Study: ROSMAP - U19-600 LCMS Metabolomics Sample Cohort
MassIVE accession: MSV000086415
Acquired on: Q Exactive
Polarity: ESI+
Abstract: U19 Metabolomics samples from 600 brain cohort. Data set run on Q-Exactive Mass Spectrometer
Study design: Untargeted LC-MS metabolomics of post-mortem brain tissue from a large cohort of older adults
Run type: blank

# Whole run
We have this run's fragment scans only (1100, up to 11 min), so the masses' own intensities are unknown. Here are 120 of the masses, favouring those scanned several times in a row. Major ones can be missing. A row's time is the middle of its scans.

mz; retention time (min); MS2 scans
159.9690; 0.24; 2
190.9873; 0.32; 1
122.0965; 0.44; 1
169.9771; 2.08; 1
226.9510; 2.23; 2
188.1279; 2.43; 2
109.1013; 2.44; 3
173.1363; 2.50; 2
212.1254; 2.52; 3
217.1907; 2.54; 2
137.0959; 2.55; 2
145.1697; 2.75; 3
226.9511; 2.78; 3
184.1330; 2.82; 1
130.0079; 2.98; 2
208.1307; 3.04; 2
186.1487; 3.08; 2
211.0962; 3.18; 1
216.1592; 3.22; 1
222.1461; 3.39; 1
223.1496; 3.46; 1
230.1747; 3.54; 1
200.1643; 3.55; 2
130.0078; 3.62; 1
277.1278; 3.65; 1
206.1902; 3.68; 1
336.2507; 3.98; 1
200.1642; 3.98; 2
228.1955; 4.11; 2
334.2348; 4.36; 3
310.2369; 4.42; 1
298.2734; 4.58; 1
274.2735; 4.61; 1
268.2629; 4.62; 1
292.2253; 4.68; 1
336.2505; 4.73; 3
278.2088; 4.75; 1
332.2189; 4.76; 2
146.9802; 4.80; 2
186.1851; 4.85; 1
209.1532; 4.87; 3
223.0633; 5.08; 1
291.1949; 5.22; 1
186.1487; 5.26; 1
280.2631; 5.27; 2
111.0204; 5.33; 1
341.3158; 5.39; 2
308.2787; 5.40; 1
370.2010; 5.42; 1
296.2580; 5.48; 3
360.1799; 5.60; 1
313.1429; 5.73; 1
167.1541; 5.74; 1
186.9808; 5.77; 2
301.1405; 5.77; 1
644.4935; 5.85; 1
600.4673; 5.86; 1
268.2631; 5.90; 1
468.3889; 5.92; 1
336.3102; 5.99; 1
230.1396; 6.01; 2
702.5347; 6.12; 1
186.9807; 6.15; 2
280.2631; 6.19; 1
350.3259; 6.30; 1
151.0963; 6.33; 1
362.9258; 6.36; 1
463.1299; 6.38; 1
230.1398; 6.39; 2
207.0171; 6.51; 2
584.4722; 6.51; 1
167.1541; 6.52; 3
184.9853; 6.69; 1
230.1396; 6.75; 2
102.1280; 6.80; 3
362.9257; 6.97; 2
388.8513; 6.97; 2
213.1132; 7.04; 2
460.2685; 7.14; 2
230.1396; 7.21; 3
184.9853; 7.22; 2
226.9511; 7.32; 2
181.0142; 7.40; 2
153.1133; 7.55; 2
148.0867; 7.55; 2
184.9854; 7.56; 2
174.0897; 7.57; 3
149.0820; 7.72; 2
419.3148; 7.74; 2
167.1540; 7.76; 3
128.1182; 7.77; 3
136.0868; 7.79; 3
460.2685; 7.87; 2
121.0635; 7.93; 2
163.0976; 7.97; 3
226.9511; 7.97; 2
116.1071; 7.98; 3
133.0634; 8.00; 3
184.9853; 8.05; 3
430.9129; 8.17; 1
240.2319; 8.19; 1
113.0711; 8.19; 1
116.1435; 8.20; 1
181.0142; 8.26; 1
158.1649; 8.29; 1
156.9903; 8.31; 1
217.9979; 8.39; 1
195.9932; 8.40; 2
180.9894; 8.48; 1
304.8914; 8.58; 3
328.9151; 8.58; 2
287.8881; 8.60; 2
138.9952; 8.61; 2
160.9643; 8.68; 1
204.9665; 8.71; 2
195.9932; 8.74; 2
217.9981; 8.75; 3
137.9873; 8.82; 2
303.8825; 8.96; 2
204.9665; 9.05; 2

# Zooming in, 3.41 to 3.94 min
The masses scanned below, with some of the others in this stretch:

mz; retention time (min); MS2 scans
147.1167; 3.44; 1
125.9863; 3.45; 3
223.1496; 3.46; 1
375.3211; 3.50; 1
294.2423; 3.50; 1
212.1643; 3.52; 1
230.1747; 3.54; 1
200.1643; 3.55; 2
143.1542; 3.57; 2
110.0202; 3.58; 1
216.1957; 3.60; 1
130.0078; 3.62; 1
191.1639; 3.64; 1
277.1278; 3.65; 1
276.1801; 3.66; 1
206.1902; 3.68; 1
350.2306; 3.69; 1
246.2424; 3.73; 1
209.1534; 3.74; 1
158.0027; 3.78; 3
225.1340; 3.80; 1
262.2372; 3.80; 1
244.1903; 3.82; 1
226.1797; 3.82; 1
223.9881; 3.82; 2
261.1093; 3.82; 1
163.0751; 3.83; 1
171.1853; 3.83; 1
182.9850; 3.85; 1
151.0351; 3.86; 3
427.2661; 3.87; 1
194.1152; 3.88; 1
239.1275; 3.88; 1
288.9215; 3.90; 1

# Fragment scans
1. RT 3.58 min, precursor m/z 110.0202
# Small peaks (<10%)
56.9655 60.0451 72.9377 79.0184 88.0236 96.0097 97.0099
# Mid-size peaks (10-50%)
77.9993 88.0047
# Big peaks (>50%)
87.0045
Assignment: Likely inorganic or metal-containing ion. A better scan would help confirm this. Estimated probability 0.89.

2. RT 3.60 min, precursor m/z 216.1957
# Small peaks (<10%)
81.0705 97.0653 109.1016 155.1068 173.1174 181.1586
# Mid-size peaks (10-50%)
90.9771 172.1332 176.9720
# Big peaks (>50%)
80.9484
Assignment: Likely formula C12H22O2 ([M+NH4]+, ion C12H26NO2+). Much of the strong signal is not assigned to this ion.

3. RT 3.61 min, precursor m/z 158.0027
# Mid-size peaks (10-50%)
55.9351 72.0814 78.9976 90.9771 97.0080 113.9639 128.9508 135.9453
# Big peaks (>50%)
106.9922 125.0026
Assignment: No confident match or formula.

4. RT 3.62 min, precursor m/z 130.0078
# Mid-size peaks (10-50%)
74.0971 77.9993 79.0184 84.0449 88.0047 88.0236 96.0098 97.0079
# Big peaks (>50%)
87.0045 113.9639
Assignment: Unassigned.

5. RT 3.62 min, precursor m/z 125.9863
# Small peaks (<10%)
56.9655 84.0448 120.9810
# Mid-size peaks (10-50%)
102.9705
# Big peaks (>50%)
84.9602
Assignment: Probably not a sample metabolite as such: calcium adduct ion, CaC3H4NO2+. Estimated probability 0.65.

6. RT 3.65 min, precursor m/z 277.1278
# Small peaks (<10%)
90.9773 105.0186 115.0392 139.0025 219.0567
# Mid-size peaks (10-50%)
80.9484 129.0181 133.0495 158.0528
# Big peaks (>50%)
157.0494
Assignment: [M+H]+ of C12H20O7, probably Triethyl citrate, CCOC(=O)CC(O)(CC(=O)OCC)C(=O)OCC. Estimated probability 0.83.
Peak formulas, by exact mass: m/z 105.0186 C3H5O4+ | m/z 115.0392 C5H7O3+ | m/z 129.0181 C5H5O4+ | m/z 133.0495 C5H9O4+ | m/z 157.0494 C7H9O4+
Ranked candidates for C12H20O7 [M+H]+: 0.83 Triethyl citrate, CCOC(=O)CC(O)(CC(=O)OCC)C(=O)OCC | 0.17 not listed

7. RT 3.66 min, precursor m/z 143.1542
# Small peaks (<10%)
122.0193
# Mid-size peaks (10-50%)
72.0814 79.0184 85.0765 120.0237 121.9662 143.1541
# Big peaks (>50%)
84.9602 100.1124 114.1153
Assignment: Likely formula C8H18N2 ([M+H]+, ion C8H19N2+). Estimated probability 0.74.
Peak formulas, by exact mass: m/z 72.0814 C4H10N+ | m/z 85.0765 C4H9N2+ | m/z 100.1124 C6H14N+ | m/z 143.1541 C8H19N2+ precursor

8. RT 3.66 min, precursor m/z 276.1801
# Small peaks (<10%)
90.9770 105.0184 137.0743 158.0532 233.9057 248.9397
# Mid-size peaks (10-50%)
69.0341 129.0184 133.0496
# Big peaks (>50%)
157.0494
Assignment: Tentative composition C13H26NO5+. A better scan would help confirm this. Much of the strong signal is not assigned to this ion.

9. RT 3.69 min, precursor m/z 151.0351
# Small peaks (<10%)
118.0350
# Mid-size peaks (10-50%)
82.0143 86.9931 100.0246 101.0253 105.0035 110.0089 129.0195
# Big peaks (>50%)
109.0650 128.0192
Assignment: Probably not a sample metabolite as such: magnesium adduct ion, MgC5H7N2O2+. Estimated probability 0.79.

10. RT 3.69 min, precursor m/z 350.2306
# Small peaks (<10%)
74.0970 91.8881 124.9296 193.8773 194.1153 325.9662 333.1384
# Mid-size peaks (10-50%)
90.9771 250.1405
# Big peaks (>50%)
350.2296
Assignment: Ion formula C18H33NNaO4+; adduct and structure open. A better scan would help confirm this.

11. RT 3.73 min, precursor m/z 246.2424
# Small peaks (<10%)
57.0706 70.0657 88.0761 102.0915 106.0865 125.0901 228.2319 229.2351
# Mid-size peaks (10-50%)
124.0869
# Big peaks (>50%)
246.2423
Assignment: Ion formula C14H32NO2+; adduct and structure open.

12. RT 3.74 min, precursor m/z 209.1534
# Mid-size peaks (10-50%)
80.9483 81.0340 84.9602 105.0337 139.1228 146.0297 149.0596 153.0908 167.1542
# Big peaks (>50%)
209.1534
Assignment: Ion formula C13H21O2+; adduct and structure open. A better scan would help confirm this.

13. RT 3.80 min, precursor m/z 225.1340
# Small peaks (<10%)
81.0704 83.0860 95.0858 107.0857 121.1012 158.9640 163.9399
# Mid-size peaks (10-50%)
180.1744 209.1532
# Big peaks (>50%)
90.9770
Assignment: No annotation.

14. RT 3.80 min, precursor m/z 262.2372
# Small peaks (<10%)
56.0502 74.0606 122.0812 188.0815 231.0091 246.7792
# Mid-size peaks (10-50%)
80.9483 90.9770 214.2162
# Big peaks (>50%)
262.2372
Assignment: Tentative composition C14H32NO3+. A better scan would help confirm this.

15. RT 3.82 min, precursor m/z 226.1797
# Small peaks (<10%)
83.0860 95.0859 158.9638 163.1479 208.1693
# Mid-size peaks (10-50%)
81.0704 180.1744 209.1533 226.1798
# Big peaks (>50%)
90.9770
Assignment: Tentative composition C13H24NO2+. Much of the strong signal is not assigned to this ion.

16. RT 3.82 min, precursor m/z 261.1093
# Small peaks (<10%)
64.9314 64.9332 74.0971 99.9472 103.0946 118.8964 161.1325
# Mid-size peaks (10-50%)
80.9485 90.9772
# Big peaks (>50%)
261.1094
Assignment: Ion formula C13H18NaO4+; adduct and structure open. Another ion of the same compound would help confirm this.

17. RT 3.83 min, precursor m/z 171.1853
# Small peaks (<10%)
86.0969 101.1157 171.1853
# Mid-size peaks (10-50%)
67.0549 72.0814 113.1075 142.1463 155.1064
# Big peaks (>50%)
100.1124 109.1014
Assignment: Likely formula C10H22N2 ([M+H]+, ion C10H23N2+). Estimated probability 0.84.
Peak formulas, by exact mass: m/z 67.0549 C5H7+ | m/z 72.0814 C4H10N+ | m/z 86.0969 C5H12N+ | m/z 100.1124 C6H14N+ | m/z 113.1075 C6H13N2+ | m/z 171.1853 C10H23N2+ precursor

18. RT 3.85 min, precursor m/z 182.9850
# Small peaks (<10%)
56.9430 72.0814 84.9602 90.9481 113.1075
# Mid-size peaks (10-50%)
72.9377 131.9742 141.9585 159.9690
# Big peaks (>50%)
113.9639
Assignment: Likely inorganic or metal-containing ion. Estimated probability 0.80.

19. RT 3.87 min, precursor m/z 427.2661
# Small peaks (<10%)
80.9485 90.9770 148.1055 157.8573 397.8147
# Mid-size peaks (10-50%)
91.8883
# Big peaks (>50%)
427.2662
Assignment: Tentative composition C21H40NaO7+. Another ion of the same compound would help confirm this.

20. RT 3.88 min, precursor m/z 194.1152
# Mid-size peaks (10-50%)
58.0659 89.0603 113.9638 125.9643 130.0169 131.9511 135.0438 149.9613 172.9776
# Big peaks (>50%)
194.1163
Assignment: Likely inorganic or metal-containing ion. A better scan would help confirm this. Estimated probability 0.78.

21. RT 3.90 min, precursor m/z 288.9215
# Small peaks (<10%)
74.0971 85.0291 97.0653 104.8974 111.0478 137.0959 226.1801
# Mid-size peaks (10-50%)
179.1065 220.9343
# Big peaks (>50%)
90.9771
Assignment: Likely inorganic or metal-containing ion. Estimated probability 0.80.

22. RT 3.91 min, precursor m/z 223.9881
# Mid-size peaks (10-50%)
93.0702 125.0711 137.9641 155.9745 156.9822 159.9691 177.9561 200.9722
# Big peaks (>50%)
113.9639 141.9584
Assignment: Likely inorganic or metal-containing ion. Estimated probability 0.80.

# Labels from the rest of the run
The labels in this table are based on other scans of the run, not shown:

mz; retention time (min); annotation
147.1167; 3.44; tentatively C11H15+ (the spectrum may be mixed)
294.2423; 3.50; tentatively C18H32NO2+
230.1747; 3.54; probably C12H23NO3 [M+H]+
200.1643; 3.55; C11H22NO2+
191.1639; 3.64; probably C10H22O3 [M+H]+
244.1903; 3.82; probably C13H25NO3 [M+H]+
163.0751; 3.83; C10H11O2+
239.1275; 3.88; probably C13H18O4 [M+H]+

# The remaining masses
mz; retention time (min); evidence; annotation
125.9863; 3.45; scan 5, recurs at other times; probably a calcium adduct ion (perhaps background, or a peak's tail)
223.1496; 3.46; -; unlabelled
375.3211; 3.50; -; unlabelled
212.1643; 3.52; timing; probably [M+H-H2O]+ of the molecule that gives 230.1747 (C12H23NO3)
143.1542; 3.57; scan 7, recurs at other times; probably C8H18N2 [M+H]+ (perhaps background, or a peak's tail)
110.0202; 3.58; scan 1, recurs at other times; probably an inorganic or metal-containing ion (perhaps background, or a peak's tail)
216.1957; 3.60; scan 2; probably C12H22O2 [M+NH4]+ (the spectrum may be mixed)
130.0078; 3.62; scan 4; unlabelled
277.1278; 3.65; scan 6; likely Triethyl citrate, C12H20O7 [M+H]+, usually a lab contaminant
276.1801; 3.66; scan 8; tentatively C13H26NO5+ (the spectrum may be mixed)
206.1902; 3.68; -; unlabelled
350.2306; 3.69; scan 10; probably C18H33NNaO4+
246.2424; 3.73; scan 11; probably C14H32NO2+
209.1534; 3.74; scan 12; probably C13H21O2+
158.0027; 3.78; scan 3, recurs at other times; unlabelled (perhaps background, or a peak's tail)
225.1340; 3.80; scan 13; unlabelled
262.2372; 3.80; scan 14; tentatively C14H32NO3+
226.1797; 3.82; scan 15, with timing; probably [M+H-H2O]+ of the molecule that gives 244.1903 (C13H25NO3)
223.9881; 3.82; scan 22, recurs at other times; probably an inorganic or metal-containing ion (perhaps background, or a peak's tail)
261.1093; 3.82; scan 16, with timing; probably [M+Na]+ of the molecule that gives 239.1275 (C13H18O4)
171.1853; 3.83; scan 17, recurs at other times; probably C10H22N2 [M+H]+ (perhaps background, or a peak's tail)
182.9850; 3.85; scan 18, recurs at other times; probably an inorganic or metal-containing ion (perhaps background, or a peak's tail)
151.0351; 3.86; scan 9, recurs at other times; probably a magnesium adduct ion (perhaps background, or a peak's tail)
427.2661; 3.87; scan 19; tentatively C21H40NaO7+
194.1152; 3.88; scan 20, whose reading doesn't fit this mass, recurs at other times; unlabelled (perhaps background, or a peak's tail)
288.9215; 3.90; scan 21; probably an inorganic or metal-containing ion

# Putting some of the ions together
- At 3.54 min, 2 masses probably come from one molecule, C12H23NO3: 230.1747 [M+H]+ and 212.1643 [M+H-H2O]+.
- At 3.82 min, 2 masses probably come from one molecule, C13H25NO3: 244.1903 [M+H]+ and 226.1797 [M+H-H2O]+.
- At 3.88 min, 2 masses probably come from one molecule, C13H18O4: 239.1275 [M+H]+ and 261.1093 [M+Na]+.